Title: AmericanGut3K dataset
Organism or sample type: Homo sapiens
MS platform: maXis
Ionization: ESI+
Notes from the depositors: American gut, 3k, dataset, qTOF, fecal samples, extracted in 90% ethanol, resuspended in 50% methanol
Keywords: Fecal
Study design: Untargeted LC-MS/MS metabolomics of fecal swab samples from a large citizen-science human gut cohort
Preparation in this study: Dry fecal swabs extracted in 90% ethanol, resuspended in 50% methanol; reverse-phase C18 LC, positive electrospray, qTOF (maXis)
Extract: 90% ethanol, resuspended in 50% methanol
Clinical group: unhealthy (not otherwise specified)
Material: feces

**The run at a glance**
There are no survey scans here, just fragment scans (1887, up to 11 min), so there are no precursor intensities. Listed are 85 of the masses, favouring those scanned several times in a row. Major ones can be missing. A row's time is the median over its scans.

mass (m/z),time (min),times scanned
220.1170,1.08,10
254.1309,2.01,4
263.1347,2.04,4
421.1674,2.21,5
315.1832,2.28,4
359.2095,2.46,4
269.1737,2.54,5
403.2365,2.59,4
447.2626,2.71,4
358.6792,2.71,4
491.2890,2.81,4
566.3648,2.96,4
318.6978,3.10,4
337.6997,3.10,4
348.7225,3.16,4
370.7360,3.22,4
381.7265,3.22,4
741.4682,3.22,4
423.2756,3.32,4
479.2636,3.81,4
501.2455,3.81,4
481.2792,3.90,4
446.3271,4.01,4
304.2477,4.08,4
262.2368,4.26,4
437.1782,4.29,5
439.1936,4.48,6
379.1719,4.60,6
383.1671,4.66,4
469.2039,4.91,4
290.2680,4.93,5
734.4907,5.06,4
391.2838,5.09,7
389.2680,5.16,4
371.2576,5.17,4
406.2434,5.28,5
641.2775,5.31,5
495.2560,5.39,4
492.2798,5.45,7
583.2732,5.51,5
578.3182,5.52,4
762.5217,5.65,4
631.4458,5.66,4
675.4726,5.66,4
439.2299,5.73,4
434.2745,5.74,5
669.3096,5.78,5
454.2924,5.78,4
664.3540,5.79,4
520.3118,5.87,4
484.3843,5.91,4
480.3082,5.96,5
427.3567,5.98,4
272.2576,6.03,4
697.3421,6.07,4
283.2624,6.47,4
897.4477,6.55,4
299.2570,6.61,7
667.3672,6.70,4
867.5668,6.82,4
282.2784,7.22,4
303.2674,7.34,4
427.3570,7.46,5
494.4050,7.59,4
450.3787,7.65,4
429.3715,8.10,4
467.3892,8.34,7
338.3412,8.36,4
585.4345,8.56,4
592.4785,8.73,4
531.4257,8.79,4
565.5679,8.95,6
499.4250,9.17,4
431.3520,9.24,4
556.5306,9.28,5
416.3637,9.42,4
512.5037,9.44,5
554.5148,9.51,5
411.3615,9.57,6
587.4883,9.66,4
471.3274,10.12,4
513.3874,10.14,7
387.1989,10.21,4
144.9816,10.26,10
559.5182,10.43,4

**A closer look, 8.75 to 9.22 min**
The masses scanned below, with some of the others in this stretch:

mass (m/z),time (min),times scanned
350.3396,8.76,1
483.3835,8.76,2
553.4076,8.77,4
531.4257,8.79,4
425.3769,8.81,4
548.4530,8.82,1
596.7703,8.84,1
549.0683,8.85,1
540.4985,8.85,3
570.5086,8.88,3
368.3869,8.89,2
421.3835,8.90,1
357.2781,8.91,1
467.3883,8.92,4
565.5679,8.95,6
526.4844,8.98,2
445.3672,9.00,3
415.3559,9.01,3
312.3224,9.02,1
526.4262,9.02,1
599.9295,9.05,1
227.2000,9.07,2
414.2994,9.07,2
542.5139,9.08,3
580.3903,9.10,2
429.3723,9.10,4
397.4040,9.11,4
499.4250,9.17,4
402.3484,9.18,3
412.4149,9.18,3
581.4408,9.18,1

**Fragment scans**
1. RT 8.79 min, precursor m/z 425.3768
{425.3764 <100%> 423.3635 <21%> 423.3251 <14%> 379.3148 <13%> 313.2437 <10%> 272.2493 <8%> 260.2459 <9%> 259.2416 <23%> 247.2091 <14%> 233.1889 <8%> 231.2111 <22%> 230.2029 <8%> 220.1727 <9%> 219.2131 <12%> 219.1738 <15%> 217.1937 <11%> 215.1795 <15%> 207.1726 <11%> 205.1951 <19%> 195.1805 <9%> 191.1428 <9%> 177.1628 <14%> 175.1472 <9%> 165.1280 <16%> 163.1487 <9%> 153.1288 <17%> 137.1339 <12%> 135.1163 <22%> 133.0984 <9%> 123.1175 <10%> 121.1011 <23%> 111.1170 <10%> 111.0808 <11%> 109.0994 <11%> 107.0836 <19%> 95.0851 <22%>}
Ion formula C30H49O+; adduct and structure open.
Chance of each structure for C30H48O [M+H]+:
  Glutinone, CC1(C)CCC2(C)CCC3(C)C4CC=C5C(CCC(=O)C5(C)C)C4(C)CCC3(C)C2C1, p=0.06
  CC(C)C1CCC2C1(C)CCC1(C)C3CC=C4C(CCC(=O)C4(C)C)C3(C)CCC21C, p=0.04
  fridel-1-en-3-one, CC1C(=O)C=CC2C1(C)CCC1C2(C)CCC2(C)C3CC(C)(C)CCC3(C)CCC12C, p=0.03
  something else, p=0.87

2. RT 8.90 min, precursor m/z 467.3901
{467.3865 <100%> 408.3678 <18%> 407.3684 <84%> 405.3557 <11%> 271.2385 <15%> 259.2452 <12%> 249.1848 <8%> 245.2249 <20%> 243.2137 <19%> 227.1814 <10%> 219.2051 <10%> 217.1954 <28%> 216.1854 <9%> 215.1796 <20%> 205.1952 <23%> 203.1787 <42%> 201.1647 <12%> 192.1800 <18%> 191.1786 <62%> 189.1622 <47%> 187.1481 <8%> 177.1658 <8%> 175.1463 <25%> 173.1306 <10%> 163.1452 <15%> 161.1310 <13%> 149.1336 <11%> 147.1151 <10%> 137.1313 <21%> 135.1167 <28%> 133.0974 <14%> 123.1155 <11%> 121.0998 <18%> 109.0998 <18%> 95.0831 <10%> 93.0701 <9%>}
Ion formula C32H51O2+; adduct and structure open. Likely class: Prenol lipids.

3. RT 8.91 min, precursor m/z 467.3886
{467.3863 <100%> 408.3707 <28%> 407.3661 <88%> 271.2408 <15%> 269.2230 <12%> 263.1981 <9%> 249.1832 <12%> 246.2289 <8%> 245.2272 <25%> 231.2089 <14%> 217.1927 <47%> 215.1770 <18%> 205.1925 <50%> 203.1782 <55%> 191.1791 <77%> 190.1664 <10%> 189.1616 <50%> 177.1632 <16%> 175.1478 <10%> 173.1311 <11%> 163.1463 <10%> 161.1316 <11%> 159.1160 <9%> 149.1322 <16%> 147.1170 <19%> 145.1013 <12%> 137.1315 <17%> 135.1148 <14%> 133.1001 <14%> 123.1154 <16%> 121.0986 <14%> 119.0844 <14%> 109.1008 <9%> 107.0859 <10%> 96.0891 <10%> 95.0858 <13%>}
Ion formula C32H51O2+; adduct and structure open. Likely class: Prenol lipids.

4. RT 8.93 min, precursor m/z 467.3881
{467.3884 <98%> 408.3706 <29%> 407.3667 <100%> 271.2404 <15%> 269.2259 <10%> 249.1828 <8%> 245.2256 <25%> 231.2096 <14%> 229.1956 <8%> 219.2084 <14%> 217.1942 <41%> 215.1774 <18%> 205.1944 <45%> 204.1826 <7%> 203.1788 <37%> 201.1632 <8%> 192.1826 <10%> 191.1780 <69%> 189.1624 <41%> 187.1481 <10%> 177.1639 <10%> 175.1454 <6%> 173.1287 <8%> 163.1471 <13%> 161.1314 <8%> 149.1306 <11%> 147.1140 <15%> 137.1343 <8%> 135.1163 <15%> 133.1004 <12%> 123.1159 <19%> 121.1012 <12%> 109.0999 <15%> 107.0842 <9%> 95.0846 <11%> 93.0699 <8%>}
Ion formula C32H51O2+; adduct and structure open. Likely class: Prenol lipids.

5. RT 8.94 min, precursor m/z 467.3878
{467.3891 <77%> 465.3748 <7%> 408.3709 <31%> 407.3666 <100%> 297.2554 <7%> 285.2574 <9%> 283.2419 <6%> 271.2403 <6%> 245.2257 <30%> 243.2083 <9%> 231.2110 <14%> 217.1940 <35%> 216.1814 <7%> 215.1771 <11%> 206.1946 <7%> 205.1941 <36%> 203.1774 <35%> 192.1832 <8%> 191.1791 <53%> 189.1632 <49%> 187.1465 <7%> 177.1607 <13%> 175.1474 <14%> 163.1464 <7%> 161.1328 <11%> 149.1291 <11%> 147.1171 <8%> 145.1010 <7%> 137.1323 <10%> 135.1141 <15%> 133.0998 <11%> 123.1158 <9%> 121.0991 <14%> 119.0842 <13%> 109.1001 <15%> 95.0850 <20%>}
Fragment formulas: 407.3666 C30H47+, 205.1941 C15H25+, 191.1791 C14H23+, 189.1632 C14H21+. Ion formula C32H51O2+; adduct and structure open. Likely class: Prenol lipids.

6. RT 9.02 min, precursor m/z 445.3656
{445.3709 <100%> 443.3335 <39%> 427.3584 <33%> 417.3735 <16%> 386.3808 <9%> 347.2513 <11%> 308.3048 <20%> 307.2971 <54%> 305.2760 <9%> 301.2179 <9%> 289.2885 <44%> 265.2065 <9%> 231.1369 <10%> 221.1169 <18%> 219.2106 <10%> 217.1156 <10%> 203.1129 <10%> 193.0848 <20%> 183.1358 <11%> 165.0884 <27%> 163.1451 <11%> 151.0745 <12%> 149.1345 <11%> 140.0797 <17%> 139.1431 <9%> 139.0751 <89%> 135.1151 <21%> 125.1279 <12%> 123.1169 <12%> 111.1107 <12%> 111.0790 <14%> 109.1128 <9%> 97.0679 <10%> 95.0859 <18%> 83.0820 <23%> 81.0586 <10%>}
Tentative formulas, best first: C29H49O3+, score 0.83. If C29H49O3+: fragments: 307.2971 C21H39O+, 139.0751 C8H11O2+. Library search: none.

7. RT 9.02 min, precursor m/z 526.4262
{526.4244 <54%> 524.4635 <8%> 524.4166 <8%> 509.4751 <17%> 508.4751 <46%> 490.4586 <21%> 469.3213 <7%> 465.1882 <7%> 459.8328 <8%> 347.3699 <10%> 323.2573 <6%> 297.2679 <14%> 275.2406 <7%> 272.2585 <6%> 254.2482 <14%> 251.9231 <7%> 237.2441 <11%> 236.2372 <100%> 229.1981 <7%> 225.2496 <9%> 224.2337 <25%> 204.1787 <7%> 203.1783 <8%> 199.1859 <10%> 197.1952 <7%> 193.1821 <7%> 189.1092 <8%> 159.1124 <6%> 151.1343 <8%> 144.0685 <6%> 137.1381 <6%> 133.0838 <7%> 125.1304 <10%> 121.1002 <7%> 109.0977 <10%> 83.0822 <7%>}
By mass alone: 121.1002 C9H13+. No formula scored well. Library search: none.

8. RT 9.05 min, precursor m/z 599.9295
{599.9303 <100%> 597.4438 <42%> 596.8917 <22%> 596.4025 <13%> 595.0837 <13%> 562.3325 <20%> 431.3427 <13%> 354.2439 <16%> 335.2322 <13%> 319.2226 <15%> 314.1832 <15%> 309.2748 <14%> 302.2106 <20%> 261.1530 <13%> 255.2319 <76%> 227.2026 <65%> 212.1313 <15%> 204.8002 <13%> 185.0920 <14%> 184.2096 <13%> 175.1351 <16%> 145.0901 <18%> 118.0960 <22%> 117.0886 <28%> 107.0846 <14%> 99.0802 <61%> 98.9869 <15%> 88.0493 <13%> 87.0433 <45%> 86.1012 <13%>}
By mass alone: 107.0846 C8H11+, 87.0433 C4H7O2+. No formula scored well. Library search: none.

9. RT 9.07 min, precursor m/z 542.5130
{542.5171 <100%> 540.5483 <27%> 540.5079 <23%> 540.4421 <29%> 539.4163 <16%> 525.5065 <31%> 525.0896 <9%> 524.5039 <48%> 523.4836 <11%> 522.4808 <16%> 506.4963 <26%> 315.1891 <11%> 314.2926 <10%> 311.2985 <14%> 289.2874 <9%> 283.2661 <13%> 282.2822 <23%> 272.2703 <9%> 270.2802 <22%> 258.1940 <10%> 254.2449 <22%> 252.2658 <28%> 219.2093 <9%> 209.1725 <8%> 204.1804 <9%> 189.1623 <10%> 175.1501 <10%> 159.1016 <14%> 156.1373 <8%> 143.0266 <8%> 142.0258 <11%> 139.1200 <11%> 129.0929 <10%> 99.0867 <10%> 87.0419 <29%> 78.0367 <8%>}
Neutral losses: H2O to 524.5039. Best ion formula, uncertain: C33H68NO4+.

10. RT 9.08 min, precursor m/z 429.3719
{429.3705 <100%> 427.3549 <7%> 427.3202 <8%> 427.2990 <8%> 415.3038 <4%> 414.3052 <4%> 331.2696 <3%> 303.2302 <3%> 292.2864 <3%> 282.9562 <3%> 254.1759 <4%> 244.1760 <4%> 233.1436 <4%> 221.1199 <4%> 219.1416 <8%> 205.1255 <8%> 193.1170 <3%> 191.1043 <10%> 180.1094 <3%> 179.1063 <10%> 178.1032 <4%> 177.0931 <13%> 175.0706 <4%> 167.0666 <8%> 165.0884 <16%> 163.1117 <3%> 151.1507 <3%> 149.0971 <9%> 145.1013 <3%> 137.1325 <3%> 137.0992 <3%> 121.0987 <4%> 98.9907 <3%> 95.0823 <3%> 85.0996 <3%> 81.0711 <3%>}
Best ion formula, uncertain: C29H49O2+.

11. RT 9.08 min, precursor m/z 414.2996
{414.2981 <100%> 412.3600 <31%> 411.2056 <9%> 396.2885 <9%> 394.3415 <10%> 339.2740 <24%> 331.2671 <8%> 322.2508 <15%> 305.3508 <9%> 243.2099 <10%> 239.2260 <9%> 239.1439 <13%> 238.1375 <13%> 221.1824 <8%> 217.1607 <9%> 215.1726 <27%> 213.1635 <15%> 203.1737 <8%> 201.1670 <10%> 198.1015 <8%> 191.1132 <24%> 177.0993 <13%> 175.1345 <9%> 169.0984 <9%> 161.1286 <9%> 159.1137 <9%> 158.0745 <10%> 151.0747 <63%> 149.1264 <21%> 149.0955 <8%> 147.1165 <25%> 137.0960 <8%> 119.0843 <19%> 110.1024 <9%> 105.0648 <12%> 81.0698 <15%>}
Neutral losses: H2O to 396.2885. Fragment formulas: 151.0747 C9H11O2+, 147.1165 C11H15+, 119.0843 C9H11+. Best ion formula, uncertain: C26H40NO3+.

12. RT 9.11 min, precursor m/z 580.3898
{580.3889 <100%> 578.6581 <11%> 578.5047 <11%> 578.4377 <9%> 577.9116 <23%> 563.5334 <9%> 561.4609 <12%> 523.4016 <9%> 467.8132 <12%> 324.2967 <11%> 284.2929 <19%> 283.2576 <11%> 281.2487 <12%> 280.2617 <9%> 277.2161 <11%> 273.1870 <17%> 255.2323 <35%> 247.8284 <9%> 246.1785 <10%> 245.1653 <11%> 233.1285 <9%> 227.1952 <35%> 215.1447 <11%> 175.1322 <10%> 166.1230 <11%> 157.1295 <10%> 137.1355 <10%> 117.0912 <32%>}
By mass alone: 166.1230 C10H16NO+, 117.0912 C6H13O2+. No formula scored well. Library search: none.

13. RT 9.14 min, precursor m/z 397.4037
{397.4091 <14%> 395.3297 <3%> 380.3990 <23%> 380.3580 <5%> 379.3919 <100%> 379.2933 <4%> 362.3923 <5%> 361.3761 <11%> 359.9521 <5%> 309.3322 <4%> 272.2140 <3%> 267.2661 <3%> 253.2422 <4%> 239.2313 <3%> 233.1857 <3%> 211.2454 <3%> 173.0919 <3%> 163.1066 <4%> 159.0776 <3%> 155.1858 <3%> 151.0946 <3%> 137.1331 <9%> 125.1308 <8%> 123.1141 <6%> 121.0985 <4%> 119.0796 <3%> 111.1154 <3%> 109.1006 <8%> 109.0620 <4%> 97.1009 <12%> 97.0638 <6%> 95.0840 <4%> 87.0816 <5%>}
Neutral losses: H2O to 379.3919. Assigned ions: 379.3919 C26H51O+, 97.1009 C7H13+. Ion C26H53O2+, likely [M+H]+ of C26H52O2; structure open.

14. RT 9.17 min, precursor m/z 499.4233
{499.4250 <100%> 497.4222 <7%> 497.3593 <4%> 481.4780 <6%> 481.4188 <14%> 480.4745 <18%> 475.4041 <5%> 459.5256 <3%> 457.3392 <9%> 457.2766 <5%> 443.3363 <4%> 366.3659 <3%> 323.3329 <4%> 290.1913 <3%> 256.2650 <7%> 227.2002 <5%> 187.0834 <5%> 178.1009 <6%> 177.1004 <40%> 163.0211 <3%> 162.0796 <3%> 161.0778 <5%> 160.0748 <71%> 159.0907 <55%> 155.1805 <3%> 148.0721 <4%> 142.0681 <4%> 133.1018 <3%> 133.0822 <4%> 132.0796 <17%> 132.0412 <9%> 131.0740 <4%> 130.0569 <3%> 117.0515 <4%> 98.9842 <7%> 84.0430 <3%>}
[M+H]+ of C32H54N2O2; a weak lead is N-behenoyl-5-hydroxytryptamide, CCCCCCCCCCCCCCCCCCCCCC(=O)NCCc1c[nH]c2ccc(O)cc12 or something close to it. Likely class: Indoles and derivatives. This scan alone may not settle the call.
Chance of each structure for C32H54N2O2 [M+H]+:
  N-behenoyl-5-hydroxytryptamide, CCCCCCCCCCCCCCCCCCCCCC(=O)NCCc1c[nH]c2ccc(O)cc12, p=0.39
  something else, p=0.61

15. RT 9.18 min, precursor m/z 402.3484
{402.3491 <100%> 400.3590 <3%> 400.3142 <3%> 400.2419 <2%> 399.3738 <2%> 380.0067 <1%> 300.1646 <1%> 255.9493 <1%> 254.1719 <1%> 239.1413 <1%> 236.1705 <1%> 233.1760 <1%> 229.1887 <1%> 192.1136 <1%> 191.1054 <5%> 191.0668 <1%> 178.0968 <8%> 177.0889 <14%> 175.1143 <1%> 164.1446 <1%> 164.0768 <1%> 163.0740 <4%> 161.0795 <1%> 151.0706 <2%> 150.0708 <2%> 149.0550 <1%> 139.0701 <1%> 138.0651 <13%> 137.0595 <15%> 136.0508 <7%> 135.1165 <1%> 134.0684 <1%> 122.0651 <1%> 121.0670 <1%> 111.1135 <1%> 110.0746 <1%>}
By mass alone: 138.0651 C6H8N3O+, 135.1165 C10H15+. No formula scored well. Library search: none.

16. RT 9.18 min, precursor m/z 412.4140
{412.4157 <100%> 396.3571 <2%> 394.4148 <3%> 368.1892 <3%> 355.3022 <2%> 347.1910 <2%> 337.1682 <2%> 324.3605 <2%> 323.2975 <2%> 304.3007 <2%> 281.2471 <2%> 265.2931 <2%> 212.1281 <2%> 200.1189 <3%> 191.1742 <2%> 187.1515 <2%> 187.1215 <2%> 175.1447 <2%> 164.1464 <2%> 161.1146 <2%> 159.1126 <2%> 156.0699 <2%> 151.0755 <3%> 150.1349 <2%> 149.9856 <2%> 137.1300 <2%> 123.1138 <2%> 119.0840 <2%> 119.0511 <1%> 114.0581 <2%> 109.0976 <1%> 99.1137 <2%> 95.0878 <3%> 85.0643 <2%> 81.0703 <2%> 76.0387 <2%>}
Best ion formula, uncertain: C26H54NO2+. This scan alone may not settle the call.

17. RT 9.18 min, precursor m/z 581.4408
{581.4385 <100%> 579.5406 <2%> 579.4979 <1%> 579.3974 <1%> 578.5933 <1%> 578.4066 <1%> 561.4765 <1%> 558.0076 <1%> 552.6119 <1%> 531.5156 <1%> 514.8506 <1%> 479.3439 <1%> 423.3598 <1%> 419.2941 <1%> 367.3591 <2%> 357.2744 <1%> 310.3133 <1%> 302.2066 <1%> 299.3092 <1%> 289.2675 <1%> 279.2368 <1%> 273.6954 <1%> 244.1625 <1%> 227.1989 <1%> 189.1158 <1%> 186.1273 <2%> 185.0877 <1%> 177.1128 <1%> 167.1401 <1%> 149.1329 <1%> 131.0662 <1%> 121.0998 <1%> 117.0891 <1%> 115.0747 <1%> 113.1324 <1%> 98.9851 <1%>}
Best ion formula, uncertain: C32H62NaO7+. This scan alone may not settle the call.

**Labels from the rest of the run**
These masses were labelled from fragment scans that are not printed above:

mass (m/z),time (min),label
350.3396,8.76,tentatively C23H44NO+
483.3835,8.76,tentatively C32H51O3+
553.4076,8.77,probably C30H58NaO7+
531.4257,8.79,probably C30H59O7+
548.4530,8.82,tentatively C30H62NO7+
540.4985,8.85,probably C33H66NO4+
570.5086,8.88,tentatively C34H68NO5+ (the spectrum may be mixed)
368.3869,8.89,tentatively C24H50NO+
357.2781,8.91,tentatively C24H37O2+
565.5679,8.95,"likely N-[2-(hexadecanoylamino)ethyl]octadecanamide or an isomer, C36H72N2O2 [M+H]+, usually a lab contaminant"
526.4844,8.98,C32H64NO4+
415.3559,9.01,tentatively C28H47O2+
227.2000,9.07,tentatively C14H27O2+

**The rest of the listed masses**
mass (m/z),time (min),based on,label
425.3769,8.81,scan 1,C30H49O+
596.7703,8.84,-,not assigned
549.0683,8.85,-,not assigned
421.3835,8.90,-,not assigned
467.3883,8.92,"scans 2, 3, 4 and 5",C32H51O2+
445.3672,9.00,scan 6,not assigned
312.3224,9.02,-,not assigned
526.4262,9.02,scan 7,not assigned
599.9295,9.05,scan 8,not assigned
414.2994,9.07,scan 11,tentatively C26H40NO3+
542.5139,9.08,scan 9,tentatively C33H68NO4+
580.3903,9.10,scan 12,not assigned
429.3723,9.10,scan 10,tentatively C29H49O2+
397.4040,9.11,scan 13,probably C26H52O2 [M+H]+
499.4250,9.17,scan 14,"tentatively N-behenoyl-5-hydroxytryptamide or an isomer, C32H54N2O2 [M+H]+"
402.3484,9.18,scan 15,not assigned
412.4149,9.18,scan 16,tentatively C26H54NO2+
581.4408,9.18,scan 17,tentatively C32H62NaO7+